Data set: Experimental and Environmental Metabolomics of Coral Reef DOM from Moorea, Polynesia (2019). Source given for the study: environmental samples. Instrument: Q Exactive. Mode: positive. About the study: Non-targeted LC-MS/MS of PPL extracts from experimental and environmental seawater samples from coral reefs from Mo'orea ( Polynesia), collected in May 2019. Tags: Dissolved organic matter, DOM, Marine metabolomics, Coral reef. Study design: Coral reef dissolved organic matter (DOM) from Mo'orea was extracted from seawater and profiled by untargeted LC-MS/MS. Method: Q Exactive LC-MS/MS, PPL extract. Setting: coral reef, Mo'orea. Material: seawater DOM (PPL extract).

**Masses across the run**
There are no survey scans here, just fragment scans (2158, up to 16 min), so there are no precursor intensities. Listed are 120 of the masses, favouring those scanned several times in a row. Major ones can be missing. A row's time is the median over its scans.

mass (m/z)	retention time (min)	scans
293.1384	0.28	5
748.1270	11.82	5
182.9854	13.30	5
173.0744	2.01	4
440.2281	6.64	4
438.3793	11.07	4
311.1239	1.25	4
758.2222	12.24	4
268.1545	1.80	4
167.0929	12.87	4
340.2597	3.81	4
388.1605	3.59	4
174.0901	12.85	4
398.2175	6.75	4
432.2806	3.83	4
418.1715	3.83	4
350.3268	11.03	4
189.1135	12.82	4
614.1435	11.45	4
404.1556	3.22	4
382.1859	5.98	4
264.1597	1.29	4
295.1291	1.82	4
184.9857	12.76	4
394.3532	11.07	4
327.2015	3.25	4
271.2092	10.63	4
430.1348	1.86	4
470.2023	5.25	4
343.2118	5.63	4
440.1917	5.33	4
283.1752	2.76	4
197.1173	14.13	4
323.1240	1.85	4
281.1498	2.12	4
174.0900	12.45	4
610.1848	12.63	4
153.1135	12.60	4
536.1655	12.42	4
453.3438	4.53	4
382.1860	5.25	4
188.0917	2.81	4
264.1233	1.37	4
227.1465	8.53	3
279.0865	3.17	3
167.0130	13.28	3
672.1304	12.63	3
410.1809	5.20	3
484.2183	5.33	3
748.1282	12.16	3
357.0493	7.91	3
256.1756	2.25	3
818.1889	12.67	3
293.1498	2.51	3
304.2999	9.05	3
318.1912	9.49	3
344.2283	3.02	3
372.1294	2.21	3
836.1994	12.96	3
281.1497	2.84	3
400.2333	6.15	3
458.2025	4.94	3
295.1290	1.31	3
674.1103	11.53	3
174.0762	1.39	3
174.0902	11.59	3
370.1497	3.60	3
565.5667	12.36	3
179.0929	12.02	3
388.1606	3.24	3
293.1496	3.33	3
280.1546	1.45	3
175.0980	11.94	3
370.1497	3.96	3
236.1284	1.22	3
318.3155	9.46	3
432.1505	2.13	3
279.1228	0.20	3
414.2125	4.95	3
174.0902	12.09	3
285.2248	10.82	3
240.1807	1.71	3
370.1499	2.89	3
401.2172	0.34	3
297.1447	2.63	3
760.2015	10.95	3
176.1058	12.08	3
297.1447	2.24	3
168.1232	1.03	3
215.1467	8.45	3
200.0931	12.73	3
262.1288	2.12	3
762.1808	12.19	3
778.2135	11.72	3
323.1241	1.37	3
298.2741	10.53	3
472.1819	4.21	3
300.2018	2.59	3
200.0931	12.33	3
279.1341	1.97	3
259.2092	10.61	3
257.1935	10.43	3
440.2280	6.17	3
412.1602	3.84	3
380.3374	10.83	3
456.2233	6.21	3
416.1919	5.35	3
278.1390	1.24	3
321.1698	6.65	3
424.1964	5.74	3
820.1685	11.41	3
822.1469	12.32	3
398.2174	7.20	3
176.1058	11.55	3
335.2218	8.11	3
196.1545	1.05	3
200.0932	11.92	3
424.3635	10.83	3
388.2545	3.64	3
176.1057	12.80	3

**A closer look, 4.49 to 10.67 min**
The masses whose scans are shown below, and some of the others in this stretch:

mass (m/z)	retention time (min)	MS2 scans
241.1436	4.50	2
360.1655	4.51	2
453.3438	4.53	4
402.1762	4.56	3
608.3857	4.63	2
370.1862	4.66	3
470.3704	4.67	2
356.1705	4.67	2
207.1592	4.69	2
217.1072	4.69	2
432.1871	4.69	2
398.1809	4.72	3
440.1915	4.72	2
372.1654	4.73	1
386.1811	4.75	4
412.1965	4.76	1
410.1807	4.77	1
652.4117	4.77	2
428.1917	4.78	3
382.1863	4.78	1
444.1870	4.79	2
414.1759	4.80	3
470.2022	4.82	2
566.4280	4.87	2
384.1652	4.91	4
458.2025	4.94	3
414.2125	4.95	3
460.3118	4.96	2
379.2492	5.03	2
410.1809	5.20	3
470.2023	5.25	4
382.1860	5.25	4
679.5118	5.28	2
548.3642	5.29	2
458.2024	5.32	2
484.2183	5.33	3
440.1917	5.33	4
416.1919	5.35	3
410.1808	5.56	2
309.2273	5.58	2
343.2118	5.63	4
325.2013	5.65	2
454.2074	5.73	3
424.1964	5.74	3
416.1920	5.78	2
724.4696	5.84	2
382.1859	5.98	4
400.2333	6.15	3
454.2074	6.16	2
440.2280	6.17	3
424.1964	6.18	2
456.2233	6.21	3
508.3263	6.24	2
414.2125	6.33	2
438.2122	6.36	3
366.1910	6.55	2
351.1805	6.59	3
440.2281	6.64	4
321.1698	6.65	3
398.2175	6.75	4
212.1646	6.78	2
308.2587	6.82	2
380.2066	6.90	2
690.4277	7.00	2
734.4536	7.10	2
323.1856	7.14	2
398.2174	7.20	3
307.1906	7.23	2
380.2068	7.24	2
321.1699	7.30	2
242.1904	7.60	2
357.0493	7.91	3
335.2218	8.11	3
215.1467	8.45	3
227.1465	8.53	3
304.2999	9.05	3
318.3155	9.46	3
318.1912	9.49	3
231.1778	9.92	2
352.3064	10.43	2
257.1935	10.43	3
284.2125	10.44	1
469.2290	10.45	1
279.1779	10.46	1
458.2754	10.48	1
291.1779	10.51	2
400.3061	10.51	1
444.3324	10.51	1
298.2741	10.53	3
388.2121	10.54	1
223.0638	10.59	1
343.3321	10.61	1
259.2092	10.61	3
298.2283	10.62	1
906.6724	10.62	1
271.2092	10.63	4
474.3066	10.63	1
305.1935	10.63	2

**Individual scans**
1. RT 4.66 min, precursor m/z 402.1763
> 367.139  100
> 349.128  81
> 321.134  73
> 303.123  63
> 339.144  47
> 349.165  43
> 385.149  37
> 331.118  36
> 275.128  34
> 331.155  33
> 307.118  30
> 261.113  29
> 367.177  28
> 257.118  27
Likely formula C18H24O9 ([M+NH4]+, ion C18H28NO9+). Confidence 0.97.
Assigned peaks:
  m/z 385.149 C18H25O9+ loss of NH3
  m/z 367.139 C18H23O8+ loss of H2O + NH3
  m/z 349.128 C18H21O7+ loss of 2 H2O + NH3
  m/z 339.144 C17H23O7+ loss of CH5NO2
  m/z 331.118 C18H19O6+
  m/z 321.134 C17H21O6+
  m/z 307.118 C16H19O6+
  m/z 303.123 C17H19O5+
  m/z 275.128 C16H19O4+
  m/z 261.113 C15H17O4+
  m/z 257.118 C16H17O3+

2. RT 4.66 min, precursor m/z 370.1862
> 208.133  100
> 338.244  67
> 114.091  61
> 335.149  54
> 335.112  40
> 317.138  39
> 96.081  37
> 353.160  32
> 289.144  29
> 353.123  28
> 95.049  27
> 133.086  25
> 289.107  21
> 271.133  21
The ion is C18H28NO7+. Confidence 1.00.
Assigned peaks:
  m/z 353.160 C18H25O7+ loss of NH3
  m/z 335.149 C18H23O6+ loss of H2O + NH3
  m/z 317.138 C18H21O5+ loss of 2 H2O + NH3
  m/z 289.144 C17H21O4+
  m/z 289.107 C16H17O5+
  m/z 271.133 C17H19O3+
  m/z 208.133 C12H18NO2+
  m/z 133.086 C6H13O3+
  m/z 95.049 C6H7O+

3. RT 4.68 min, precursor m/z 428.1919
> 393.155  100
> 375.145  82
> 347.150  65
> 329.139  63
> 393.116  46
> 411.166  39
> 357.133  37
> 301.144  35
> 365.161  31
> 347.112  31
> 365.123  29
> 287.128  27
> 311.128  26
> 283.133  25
Likely formula C20H26O9 ([M+NH4]+, ion C20H30NO9+). Confidence 0.99.
Assigned peaks:
  m/z 411.166 C20H27O9+ loss of NH3
  m/z 393.155 C20H25O8+ loss of H2O + NH3
  m/z 375.145 C20H23O7+ loss of 2 H2O + NH3
  m/z 365.161 C19H25O7+ loss of CH5NO2
  m/z 365.123 C18H21O8+
  m/z 357.133 C20H21O6+
  m/z 347.150 C19H23O6+
  m/z 347.112 C18H19O7+
  m/z 329.139 C19H21O5+
  m/z 311.128 C19H19O4+
  m/z 301.144 C18H21O4+
  m/z 287.128 C17H19O4+
  m/z 283.133 C18H19O3+

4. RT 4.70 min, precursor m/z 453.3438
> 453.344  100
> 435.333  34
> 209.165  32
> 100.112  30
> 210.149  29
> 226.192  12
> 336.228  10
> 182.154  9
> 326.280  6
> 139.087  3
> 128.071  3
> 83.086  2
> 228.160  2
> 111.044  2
The ion is C24H45N4O4+. Confidence 1.00. Class: Lactams.
Assigned peaks:
  m/z 453.344 precursor
  m/z 435.333 C24H43N4O3+ loss of H2O
  m/z 336.228 C18H30N3O3+
  m/z 326.280 C18H36N3O2+
  m/z 228.160 C12H22NO3+
  m/z 226.192 C12H24N3O+
  m/z 210.149 C12H20NO2+
  m/z 209.165 C12H21N2O+
  m/z 182.154 C11H20NO+
  m/z 139.087 C7H11N2O+
  m/z 128.071 C6H10NO2+
  m/z 111.044 C6H7O2+
  m/z 100.112 C6H14N+
  m/z 83.086 C6H11+

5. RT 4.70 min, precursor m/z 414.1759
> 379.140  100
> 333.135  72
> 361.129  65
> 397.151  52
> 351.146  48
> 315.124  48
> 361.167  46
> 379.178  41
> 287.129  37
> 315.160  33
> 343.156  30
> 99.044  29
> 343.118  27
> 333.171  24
Likely formula C19H24O9 ([M+NH4]+, ion C19H28NO9+). Confidence 0.97.
Assigned peaks:
  m/z 397.151 C19H25O9+ loss of NH3
  m/z 379.140 C19H23O8+ loss of H2O + NH3
  m/z 361.129 C19H21O7+ loss of 2 H2O + NH3
  m/z 343.118 C19H19O6+
  m/z 333.135 C18H21O6+
  m/z 315.124 C18H19O5+
  m/z 287.129 C17H19O4+
  m/z 99.044 C5H7O2+

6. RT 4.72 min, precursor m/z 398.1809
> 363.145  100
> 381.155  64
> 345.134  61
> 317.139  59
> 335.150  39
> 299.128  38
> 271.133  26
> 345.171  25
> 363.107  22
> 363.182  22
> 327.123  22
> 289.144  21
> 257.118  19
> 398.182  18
Likely formula C19H24O8 ([M+NH4]+, ion C19H28NO8+). Confidence 0.99.
Assigned peaks:
  m/z 398.182 precursor
  m/z 381.155 C19H25O8+ loss of NH3
  m/z 363.145 C19H23O7+ loss of H2O + NH3
  m/z 345.134 C19H21O6+ loss of 2 H2O + NH3
  m/z 335.150 C18H23O6+ loss of CH5NO2
  m/z 327.123 C19H19O5+
  m/z 317.139 C18H21O5+
  m/z 299.128 C18H19O4+
  m/z 289.144 C17H21O4+
  m/z 271.133 C17H19O3+
  m/z 257.118 C16H17O3+

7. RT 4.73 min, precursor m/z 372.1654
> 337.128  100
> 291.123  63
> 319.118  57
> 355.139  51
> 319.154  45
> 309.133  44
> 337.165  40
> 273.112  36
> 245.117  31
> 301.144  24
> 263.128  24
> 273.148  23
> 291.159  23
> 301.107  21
Likely formula C17H22O8 ([M+NH4]+, ion C17H26NO8+). Confidence 0.96.
Assigned peaks:
  m/z 355.139 C17H23O8+ loss of NH3
  m/z 337.128 C17H21O7+ loss of H2O + NH3
  m/z 319.118 C17H19O6+ loss of 2 H2O + NH3
  m/z 309.133 C16H21O6+ loss of CH5NO2
  m/z 301.107 C17H17O5+
  m/z 291.123 C16H19O5+
  m/z 273.112 C16H17O4+
  m/z 263.128 C15H19O4+
  m/z 245.117 C15H17O3+

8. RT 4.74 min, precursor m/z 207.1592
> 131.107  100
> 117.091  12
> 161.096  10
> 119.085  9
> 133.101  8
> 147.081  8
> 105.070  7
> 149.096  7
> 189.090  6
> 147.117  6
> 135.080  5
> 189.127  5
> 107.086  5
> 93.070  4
Likely formula C10H22O4 ([M+H]+, ion C10H23O4+). Confidence 0.99. Class: Organooxygen compounds.
Assigned peaks:
  m/z 131.107 C7H15O2+ loss of C3H8O2
  m/z 119.085 C9H11+
  m/z 117.091 C6H13O2+ loss of C4H10O2
  m/z 107.086 C8H11+
  m/z 105.070 C8H9+
  m/z 93.070 C7H9+

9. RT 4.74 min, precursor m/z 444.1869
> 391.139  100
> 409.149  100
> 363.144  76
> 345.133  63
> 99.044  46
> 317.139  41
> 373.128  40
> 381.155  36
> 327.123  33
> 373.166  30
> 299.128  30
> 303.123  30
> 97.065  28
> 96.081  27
The ion is C20H30NO10+. Confidence 1.00.
Assigned peaks:
  m/z 409.149 C20H25O9+ loss of H2O + NH3
  m/z 391.139 C20H23O8+ loss of 2 H2O + NH3
  m/z 381.155 C19H25O8+ loss of CH5NO2
  m/z 373.128 C20H21O7+
  m/z 363.144 C19H23O7+
  m/z 345.133 C19H21O6+
  m/z 327.123 C19H19O5+
  m/z 317.139 C18H21O5+
  m/z 303.123 C17H19O5+
  m/z 299.128 C18H19O4+
  m/z 99.044 C5H7O2+
  m/z 97.065 C6H9O+

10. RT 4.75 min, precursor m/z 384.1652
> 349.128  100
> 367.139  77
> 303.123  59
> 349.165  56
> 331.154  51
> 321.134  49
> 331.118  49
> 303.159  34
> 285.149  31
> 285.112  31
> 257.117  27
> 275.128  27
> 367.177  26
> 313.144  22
Likely formula C18H22O8 ([M+NH4]+, ion C18H26NO8+). Confidence 0.97.
Assigned peaks:
  m/z 367.139 C18H23O8+ loss of NH3
  m/z 349.128 C18H21O7+ loss of H2O + NH3
  m/z 331.118 C18H19O6+ loss of 2 H2O + NH3
  m/z 321.134 C17H21O6+ loss of CH5NO2
  m/z 303.123 C17H19O5+
  m/z 285.112 C17H17O4+
  m/z 275.128 C16H19O4+
  m/z 257.117 C16H17O3+

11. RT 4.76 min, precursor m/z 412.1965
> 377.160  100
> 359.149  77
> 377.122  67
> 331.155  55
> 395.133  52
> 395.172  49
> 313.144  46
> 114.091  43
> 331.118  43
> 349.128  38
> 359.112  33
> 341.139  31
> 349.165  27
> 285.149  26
The ion is C20H30NO8+. Confidence 1.00.
Assigned peaks:
  m/z 395.172 C20H27O8+ loss of NH3
  m/z 377.160 C20H25O7+ loss of H2O + NH3
  m/z 359.149 C20H23O6+ loss of 2 H2O + NH3
  m/z 349.165 C19H25O6+ loss of CH5NO2
  m/z 349.128 C18H21O7+
  m/z 341.139 C20H21O5+
  m/z 331.155 C19H23O5+
  m/z 331.118 C18H19O6+
  m/z 313.144 C19H21O4+
  m/z 285.149 C18H21O3+

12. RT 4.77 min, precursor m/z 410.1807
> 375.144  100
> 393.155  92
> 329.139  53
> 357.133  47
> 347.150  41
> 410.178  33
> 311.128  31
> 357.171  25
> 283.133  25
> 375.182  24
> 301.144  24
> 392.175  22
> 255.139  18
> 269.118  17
Likely formula C20H24O8 ([M+NH4]+, ion C20H28NO8+). Confidence 0.93.
Assigned peaks:
  m/z 410.178 precursor
  m/z 393.155 C20H25O8+ loss of NH3
  m/z 375.144 C20H23O7+ loss of H2O + NH3
  m/z 357.133 C20H21O6+ loss of 2 H2O + NH3
  m/z 347.150 C19H23O6+ loss of CH5NO2
  m/z 329.139 C19H21O5+
  m/z 311.128 C19H19O4+
  m/z 301.144 C18H21O4+
  m/z 283.133 C18H19O3+
  m/z 269.118 C17H17O3+
  m/z 255.139 C17H19O2+

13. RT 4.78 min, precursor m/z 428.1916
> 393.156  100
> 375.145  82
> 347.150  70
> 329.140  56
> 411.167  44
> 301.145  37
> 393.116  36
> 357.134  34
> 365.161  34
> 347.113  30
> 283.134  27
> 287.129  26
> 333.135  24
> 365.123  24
Likely formula C20H26O9 ([M+NH4]+, ion C20H30NO9+). Confidence 0.99.
Assigned peaks:
  m/z 411.167 C20H27O9+ loss of NH3
  m/z 393.156 C20H25O8+ loss of H2O + NH3
  m/z 375.145 C20H23O7+ loss of 2 H2O + NH3
  m/z 365.123 C18H21O8+
  m/z 357.134 C20H21O6+
  m/z 347.150 C19H23O6+
  m/z 347.113 C18H19O7+
  m/z 333.135 C18H21O6+
  m/z 329.140 C19H21O5+
  m/z 301.145 C18H21O4+
  m/z 287.129 C17H19O4+
  m/z 283.134 C18H19O3+

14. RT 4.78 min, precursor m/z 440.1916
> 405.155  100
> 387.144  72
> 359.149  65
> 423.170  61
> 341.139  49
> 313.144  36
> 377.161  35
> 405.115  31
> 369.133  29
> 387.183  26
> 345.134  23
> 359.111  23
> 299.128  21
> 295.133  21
Likely formula C21H26O9 ([M+NH4]+, ion C21H30NO9+). Confidence 0.96.
Assigned peaks:
  m/z 405.155 C21H25O8+ loss of H2O + NH3
  m/z 387.144 C21H23O7+ loss of 2 H2O + NH3
  m/z 377.161 C20H25O7+ loss of CH5NO2
  m/z 369.133 C21H21O6+
  m/z 359.149 C20H23O6+
  m/z 359.111 C19H19O7+
  m/z 345.134 C19H21O6+
  m/z 341.139 C20H21O5+
  m/z 313.144 C19H21O4+
  m/z 299.128 C18H19O4+
  m/z 295.133 C19H19O3+

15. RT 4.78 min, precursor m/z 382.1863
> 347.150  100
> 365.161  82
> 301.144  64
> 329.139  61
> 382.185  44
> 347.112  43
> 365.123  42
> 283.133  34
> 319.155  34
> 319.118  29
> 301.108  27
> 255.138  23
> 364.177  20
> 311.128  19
The ion is C19H28NO7+. Confidence 1.00.
Assigned peaks:
  m/z 382.185 precursor
  m/z 365.161 C19H25O7+ loss of NH3
  m/z 364.177 C19H26NO6+ loss of H2O
  m/z 347.150 C19H23O6+ loss of H2O + NH3
  m/z 329.139 C19H21O5+ loss of 2 H2O + NH3
  m/z 319.155 C18H23O5+ loss of CH5NO2
  m/z 319.118 C17H19O6+
  m/z 311.128 C19H19O4+
  m/z 301.144 C18H21O4+
  m/z 301.108 C17H17O5+
  m/z 283.133 C18H19O3+
  m/z 255.138 C17H19O2+

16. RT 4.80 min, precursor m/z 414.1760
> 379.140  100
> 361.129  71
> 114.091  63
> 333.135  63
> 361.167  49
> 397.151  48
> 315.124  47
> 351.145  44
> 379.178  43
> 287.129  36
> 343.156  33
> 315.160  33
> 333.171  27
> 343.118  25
The ion is C19H28NO9+. Confidence 1.00.
Assigned peaks:
  m/z 397.151 C19H25O9+ loss of NH3
  m/z 379.140 C19H23O8+ loss of H2O + NH3
  m/z 361.129 C19H21O7+ loss of 2 H2O + NH3
  m/z 351.145 C18H23O7+ loss of CH5NO2
  m/z 343.118 C19H19O6+
  m/z 333.135 C18H21O6+
  m/z 315.124 C18H19O5+
  m/z 287.129 C17H19O4+

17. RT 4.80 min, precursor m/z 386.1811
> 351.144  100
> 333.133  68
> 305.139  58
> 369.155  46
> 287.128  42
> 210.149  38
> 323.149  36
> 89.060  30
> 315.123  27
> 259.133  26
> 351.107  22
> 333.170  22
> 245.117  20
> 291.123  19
The ion is C18H28NO8+. Confidence 1.00.
Assigned peaks:
  m/z 369.155 C18H25O8+ loss of NH3
  m/z 351.144 C18H23O7+ loss of H2O + NH3
  m/z 333.133 C18H21O6+ loss of 2 H2O + NH3
  m/z 323.149 C17H23O6+ loss of CH5NO2
  m/z 315.123 C18H19O5+
  m/z 305.139 C17H21O5+
  m/z 291.123 C16H19O5+
  m/z 287.128 C17H19O4+
  m/z 259.133 C16H19O3+
  m/z 245.117 C15H17O3+
  m/z 210.149 C12H20NO2+
  m/z 89.060 C4H9O2+

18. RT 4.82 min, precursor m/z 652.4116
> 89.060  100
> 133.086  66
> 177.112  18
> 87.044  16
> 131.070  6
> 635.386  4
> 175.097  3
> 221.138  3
Level 3: C28H58O15 | [M+NH4]+ | HO-PEG14-OH or isomer | C(COCCOCCOCCOCCOCCOCCOCCOCCOCCOCCO)OCCOCCOCCO.
Assigned peaks:
  m/z 635.386 C28H59O15+ loss of NH3
  m/z 221.138 C10H21O5+
  m/z 177.112 C8H17O4+
  m/z 175.097 C8H15O4+
  m/z 133.086 C6H13O3+
  m/z 131.070 C6H11O3+
  m/z 89.060 C4H9O2+
  m/z 87.044 C4H7O2+

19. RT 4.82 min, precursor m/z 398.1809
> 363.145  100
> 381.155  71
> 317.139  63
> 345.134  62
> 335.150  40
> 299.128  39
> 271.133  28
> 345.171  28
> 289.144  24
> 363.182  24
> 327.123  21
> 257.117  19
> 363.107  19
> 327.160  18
Likely formula C19H24O8 ([M+NH4]+, ion C19H28NO8+). Confidence 0.99.
Assigned peaks:
  m/z 381.155 C19H25O8+ loss of NH3
  m/z 363.145 C19H23O7+ loss of H2O + NH3
  m/z 345.134 C19H21O6+ loss of 2 H2O + NH3
  m/z 335.150 C18H23O6+ loss of CH5NO2
  m/z 327.123 C19H19O5+
  m/z 317.139 C18H21O5+
  m/z 299.128 C18H19O4+
  m/z 289.144 C17H21O4+
  m/z 271.133 C17H19O3+
  m/z 257.117 C16H17O3+

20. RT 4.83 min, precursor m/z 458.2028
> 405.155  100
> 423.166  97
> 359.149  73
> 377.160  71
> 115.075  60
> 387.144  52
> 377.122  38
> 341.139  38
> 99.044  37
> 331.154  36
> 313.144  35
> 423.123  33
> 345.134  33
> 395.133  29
Likely formula C21H28O10 ([M+NH4]+, ion C21H32NO10+). Confidence 0.94.
Assigned peaks:
  m/z 423.166 C21H27O9+ loss of H2O + NH3
  m/z 405.155 C21H25O8+ loss of 2 H2O + NH3
  m/z 395.133 C19H23O9+
  m/z 387.144 C21H23O7+
  m/z 377.160 C20H25O7+
  m/z 377.122 C19H21O8+
  m/z 359.149 C20H23O6+
  m/z 345.134 C19H21O6+
  m/z 341.139 C20H21O5+
  m/z 331.154 C19H23O5+
  m/z 313.144 C19H21O4+
  m/z 115.075 C6H11O2+
  m/z 99.044 C5H7O2+

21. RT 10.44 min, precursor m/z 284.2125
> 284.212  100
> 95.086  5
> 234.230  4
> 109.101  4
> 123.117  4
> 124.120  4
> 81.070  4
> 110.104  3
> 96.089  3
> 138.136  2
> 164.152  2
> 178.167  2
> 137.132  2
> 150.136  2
Fragments with one fitting formula: 137.132 C10H17+, 123.117 C9H15+, 109.101 C8H13+, 95.086 C7H11+, 81.070 C6H9+.

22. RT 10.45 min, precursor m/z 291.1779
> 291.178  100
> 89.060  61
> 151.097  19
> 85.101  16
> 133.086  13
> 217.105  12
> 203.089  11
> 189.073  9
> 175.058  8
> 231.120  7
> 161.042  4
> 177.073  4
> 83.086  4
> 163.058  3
Ion formula probably C18H27OS+. A better scan would help confirm this.

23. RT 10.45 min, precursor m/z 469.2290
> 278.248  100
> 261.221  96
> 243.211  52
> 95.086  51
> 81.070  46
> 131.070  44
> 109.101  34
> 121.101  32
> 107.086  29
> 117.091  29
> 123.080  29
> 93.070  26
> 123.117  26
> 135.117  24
Fragments with one fitting formula: 135.117 C10H15+, 131.070 C6H11O3+, 123.117 C9H15+, 123.080 C8H11O+, 121.101 C9H13+, 117.091 C6H13O2+, 109.101 C8H13+, 107.086 C8H11+, 95.086 C7H11+, 93.070 C7H9+, 81.070 C6H9+.

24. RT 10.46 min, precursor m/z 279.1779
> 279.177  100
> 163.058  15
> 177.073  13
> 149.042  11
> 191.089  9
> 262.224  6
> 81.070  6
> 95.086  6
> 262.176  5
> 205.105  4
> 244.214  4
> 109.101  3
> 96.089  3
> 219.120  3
Ion formula probably C17H27OS+. Confidence 0.81.
Assigned peaks:
  m/z 279.177 precursor
  m/z 262.176 C17H26S+•
  m/z 219.120 C14H19S+ loss of C3H8O
  m/z 205.105 C13H17S+ loss of C4H10O
  m/z 191.089 C12H15S+ loss of C5H12O
  m/z 177.073 C11H13S+
  m/z 163.058 C10H11S+
  m/z 149.042 C9H9S+
  m/z 109.101 C8H13+
  m/z 95.086 C7H11+
  m/z 81.070 C6H9+

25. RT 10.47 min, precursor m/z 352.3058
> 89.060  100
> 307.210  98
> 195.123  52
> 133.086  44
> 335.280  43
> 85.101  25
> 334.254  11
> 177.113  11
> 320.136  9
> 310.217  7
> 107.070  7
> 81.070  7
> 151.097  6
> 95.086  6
Precursor loses NH3 to 335.280. Fragments with one fitting formula: 151.097 C6H15O4+, 133.086 C6H13O3+, 107.070 C4H11O3+, 95.086 C7H11+, 89.060 C4H9O2+, 85.101 C6H13+, 81.070 C6H9+. Often a marker: 133.086 (polyethylene glycol unit), 89.060 (polyethylene glycol unit); isomers are possible.

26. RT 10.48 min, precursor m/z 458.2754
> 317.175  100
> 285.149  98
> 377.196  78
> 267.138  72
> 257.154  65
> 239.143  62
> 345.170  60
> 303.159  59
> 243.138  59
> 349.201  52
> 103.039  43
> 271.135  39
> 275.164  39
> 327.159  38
Likely formula C23H36O8 ([M+NH4]+, ion C23H40NO8+). Confidence 0.93.
Assigned peaks:
  m/z 377.196 C21H29O6+
  m/z 349.201 C20H29O5+
  m/z 345.170 C20H25O5+
  m/z 327.159 C20H23O4+
  m/z 243.138 C16H19O2+
  m/z 239.143 C17H19O+
  m/z 103.039 C4H7O3+

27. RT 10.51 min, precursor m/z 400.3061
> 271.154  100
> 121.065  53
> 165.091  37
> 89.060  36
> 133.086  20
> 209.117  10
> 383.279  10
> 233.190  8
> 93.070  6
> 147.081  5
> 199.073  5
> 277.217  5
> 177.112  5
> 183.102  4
Likely Triton X-45(n=4), CC(C)(C)CC(C)(C)c1ccc(OCCOCCOCCOCCO)cc1 (C22H38O5, [M+NH4]+). Confidence 0.79.
Assigned peaks:
  m/z 383.279 C22H39O5+ loss of NH3
  m/z 271.154 C14H23O5+
  m/z 209.117 C12H17O3+
  m/z 165.091 C10H13O2+
  m/z 147.081 C10H11O+
  m/z 121.065 C8H9O+
  m/z 93.070 C7H9+
Possible structures for C22H38O5 [M+NH4]+ (probability):
  79% Triton X-45(n=4), CC(C)(C)CC(C)(C)c1ccc(OCCOCCOCCOCCO)cc1
  21% other

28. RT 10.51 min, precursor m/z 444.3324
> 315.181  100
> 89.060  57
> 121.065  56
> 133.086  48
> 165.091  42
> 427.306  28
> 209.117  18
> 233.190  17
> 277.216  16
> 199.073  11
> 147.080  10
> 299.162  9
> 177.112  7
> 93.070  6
Likely CC(C)(C)CC(C)(C)c1ccc(OCCOCCOCCOCCOCCO)cc1 (C24H42O6, [M+NH4]+). Confidence 0.76.
Assigned peaks:
  m/z 427.306 C24H43O6+ loss of NH3
  m/z 315.181 C16H27O6+
  m/z 233.190 C16H25O+
  m/z 209.117 C12H17O3+
  m/z 165.091 C10H13O2+
  m/z 147.080 C10H11O+
  m/z 121.065 C8H9O+
  m/z 93.070 C7H9+
Possible structures for C24H42O6 [M+NH4]+ (probability):
  76% CC(C)(C)CC(C)(C)c1ccc(OCCOCCOCCOCCOCCO)cc1
  24% other

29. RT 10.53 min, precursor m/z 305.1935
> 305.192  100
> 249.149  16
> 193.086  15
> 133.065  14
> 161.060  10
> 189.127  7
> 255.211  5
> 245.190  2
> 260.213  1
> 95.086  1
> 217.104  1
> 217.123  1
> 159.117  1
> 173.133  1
Ion formula probably C19H29OS+. A better scan would help confirm this.

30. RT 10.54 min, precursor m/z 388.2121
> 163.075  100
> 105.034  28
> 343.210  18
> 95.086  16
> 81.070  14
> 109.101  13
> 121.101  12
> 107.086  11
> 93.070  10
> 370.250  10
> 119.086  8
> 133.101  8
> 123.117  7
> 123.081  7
Likely formula C22H26O5 ([M+NH4]+, ion C22H30NO5+). Confidence 0.86.
Assigned peaks:
  m/z 163.075 C10H11O2+
  m/z 133.101 C10H13+
  m/z 123.117 C9H15+
  m/z 123.081 C8H11O+
  m/z 121.101 C9H13+
  m/z 119.086 C9H11+
  m/z 109.101 C8H13+
  m/z 107.086 C8H11+
  m/z 105.034 C7H5O+
  m/z 95.086 C7H11+
  m/z 93.070 C7H9+
  m/z 81.070 C6H9+

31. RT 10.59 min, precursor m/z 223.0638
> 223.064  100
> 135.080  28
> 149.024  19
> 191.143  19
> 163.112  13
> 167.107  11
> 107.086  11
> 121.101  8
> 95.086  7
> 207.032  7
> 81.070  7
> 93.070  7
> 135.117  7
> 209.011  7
Fragments with one fitting formula: 135.080 C9H11O+, 107.086 C8H11+, 95.086 C7H11+, 93.070 C7H9+, 81.070 C6H9+.

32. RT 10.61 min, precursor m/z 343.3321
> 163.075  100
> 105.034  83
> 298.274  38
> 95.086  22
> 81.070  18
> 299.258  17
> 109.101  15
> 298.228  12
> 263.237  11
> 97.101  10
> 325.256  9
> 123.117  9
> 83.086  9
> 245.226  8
Precursor loses C2H7N to 298.274. Fragments with one fitting formula: 123.117 C9H15+, 109.101 C8H13+, 97.101 C7H13+, 95.086 C7H11+, 83.086 C6H11+, 81.070 C6H9+. Candidate ion formulas, none certain: C20H43N2O2+ 0.31.

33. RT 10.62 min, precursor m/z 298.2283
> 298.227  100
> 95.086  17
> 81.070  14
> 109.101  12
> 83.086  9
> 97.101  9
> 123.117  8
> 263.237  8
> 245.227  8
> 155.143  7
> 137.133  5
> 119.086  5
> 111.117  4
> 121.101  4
Fragments with one fitting formula: 137.133 C10H17+, 123.117 C9H15+, 121.101 C9H13+, 119.086 C9H11+, 111.117 C8H15+, 109.101 C8H13+, 97.101 C7H13+, 95.086 C7H11+, 83.086 C6H11+, 81.070 C6H9+.

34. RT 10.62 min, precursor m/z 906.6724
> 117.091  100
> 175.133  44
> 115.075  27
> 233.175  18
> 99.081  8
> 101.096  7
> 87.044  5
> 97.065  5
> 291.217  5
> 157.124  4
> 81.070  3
Likely CC(O)COC(C)COC(C)COC(C)COC(C)COC(C)COC(C)COC(C)COC(C)COC(C)COC(C)COC(C)COC(C)COC(C)COC(C)CO (C45H92O16, [M+NH4]+). Confidence 0.77. Class: Organooxygen compounds.
Assigned peaks:
  m/z 291.217 C15H31O5+
  m/z 233.175 C12H25O4+
  m/z 175.133 C9H19O3+
  m/z 117.091 C6H13O2+
  m/z 115.075 C6H11O2+
  m/z 101.096 C6H13O+
  m/z 99.081 C6H11O+
  m/z 97.065 C6H9O+
  m/z 87.044 C4H7O2+
Possible structures for C45H92O16 [M+NH4]+ (probability):
  77% CC(O)COC(C)COC(C)COC(C)COC(C)COC(C)COC(C)COC(C)COC(C)COC(C)COC(C)COC(C)COC(C)COC(C)COC(C)CO
  23% other

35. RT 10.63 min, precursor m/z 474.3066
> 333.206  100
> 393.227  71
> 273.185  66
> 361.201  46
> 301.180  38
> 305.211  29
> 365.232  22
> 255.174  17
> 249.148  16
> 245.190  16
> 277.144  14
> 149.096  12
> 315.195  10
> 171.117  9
Likely formula C24H40O8 ([M+NH4]+, ion C24H44NO8+). Much of the strong signal is not assigned to this ion.

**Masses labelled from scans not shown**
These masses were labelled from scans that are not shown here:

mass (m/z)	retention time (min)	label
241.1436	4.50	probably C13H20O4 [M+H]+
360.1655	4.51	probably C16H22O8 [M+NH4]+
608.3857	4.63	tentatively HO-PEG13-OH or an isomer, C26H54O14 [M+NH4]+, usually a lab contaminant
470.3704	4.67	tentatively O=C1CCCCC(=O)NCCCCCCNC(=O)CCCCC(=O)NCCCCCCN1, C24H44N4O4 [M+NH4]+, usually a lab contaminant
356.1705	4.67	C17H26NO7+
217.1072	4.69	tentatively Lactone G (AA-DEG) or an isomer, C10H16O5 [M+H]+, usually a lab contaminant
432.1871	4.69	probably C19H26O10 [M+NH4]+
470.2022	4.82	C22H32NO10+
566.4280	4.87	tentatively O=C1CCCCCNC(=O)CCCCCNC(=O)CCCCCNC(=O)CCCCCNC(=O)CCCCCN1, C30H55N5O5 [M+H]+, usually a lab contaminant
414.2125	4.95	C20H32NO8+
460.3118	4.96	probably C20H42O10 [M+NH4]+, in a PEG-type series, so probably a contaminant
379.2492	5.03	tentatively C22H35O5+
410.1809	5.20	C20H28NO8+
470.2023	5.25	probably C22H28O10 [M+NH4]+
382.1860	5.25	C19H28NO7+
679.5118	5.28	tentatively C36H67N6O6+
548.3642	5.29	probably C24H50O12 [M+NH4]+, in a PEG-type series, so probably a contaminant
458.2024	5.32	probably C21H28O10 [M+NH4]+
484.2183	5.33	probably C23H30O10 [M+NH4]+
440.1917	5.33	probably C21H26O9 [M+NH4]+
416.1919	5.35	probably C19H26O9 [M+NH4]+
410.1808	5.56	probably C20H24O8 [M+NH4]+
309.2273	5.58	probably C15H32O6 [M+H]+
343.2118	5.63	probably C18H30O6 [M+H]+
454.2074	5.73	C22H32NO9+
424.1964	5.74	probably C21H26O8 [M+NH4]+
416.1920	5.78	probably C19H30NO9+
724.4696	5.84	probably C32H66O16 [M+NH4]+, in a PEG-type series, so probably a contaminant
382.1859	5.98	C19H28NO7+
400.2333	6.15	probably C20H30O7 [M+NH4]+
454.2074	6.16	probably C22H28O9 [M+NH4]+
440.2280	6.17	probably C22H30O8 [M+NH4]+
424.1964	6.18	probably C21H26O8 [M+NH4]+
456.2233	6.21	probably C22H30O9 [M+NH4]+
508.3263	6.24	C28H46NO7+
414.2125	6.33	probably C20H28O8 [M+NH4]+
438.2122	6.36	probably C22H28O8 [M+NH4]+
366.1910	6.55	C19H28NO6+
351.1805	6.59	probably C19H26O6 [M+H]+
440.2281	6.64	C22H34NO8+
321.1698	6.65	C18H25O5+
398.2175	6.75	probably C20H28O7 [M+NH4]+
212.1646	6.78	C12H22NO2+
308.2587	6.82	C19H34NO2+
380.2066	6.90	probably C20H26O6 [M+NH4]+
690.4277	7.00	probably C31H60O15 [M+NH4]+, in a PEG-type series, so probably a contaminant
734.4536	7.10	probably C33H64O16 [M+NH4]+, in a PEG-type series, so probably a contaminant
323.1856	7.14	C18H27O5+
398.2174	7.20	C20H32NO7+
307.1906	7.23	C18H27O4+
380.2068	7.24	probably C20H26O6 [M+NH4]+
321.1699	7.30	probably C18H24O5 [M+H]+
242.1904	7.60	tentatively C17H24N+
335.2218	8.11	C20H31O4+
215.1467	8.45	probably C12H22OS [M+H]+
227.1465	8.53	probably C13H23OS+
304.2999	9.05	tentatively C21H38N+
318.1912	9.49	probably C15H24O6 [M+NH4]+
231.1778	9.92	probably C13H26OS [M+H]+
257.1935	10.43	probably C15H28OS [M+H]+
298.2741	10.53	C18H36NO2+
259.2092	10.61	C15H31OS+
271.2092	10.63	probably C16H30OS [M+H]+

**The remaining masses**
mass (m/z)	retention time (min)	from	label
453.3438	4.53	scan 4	C24H45N4O4+
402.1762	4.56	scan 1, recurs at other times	probably C18H24O9 [M+NH4]+ (perhaps background, or a peak's tail)
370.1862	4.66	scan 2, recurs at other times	C18H28NO7+ (perhaps background, or a peak's tail)
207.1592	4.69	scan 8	probably C10H22O4 [M+H]+
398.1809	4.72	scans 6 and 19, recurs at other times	probably C19H24O8 [M+NH4]+ (perhaps background, or a peak's tail)
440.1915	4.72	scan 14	probably C21H26O9 [M+NH4]+
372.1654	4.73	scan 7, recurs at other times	probably C17H22O8 [M+NH4]+ (perhaps background, or a peak's tail)
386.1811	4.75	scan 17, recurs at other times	C18H28NO8+ (perhaps background, or a peak's tail)
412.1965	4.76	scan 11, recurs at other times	C20H30NO8+ (perhaps background, or a peak's tail)
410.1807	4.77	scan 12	probably C20H24O8 [M+NH4]+
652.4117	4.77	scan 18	tentatively HO-PEG14-OH or an isomer, C28H58O15 [M+NH4]+, usually a lab contaminant
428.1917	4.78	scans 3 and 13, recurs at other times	probably C20H26O9 [M+NH4]+ (perhaps background, or a peak's tail)
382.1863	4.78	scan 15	C19H28NO7+
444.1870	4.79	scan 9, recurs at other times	C20H30NO10+ (perhaps background, or a peak's tail)
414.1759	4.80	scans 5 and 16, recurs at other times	probably C19H24O9 [M+NH4]+ (perhaps background, or a peak's tail)
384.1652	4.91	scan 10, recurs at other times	probably C18H22O8 [M+NH4]+ (perhaps background, or a peak's tail)
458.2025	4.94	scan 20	probably C21H28O10 [M+NH4]+
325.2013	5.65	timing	probably [M+H-H2O]+ of the molecule that gives 343.2118 (C18H30O6)
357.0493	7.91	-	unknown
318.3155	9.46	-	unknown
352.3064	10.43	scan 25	unknown
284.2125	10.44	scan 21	unknown
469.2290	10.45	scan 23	unknown
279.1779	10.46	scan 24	tentatively C17H27OS+
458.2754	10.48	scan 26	probably C23H36O8 [M+NH4]+
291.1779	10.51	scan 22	tentatively C18H27OS+
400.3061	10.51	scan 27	likely Triton X-45(n=4), C22H38O5 [M+NH4]+, usually a lab contaminant
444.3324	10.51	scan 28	likely CC(C)(C)CC(C)(C)c1ccc(OCCOCCOCCOCCOCCO)cc1, C24H42O6 [M+NH4]+, usually a lab contaminant
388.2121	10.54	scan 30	probably C22H26O5 [M+NH4]+
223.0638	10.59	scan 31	unknown
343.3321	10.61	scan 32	unknown
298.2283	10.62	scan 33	unknown
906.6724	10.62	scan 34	likely CC(O)COC(C)COC(C)COC(C)COC(C)COC(C)COC(C)COC(C)COC(C)COC(C)COC(C)COC(C)COC(C)COC(C)COC(C)CO, C45H92O16 [M+NH4]+, usually a lab contaminant
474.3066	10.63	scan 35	probably C24H40O8 [M+NH4]+ (the spectrum may be mixed)
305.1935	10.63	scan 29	tentatively C19H29OS+

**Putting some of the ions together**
- At 5.63 min, 2 masses probably come from one molecule, C18H30O6: 343.2118 [M+H]+ and 325.2013 [M+H-H2O]+.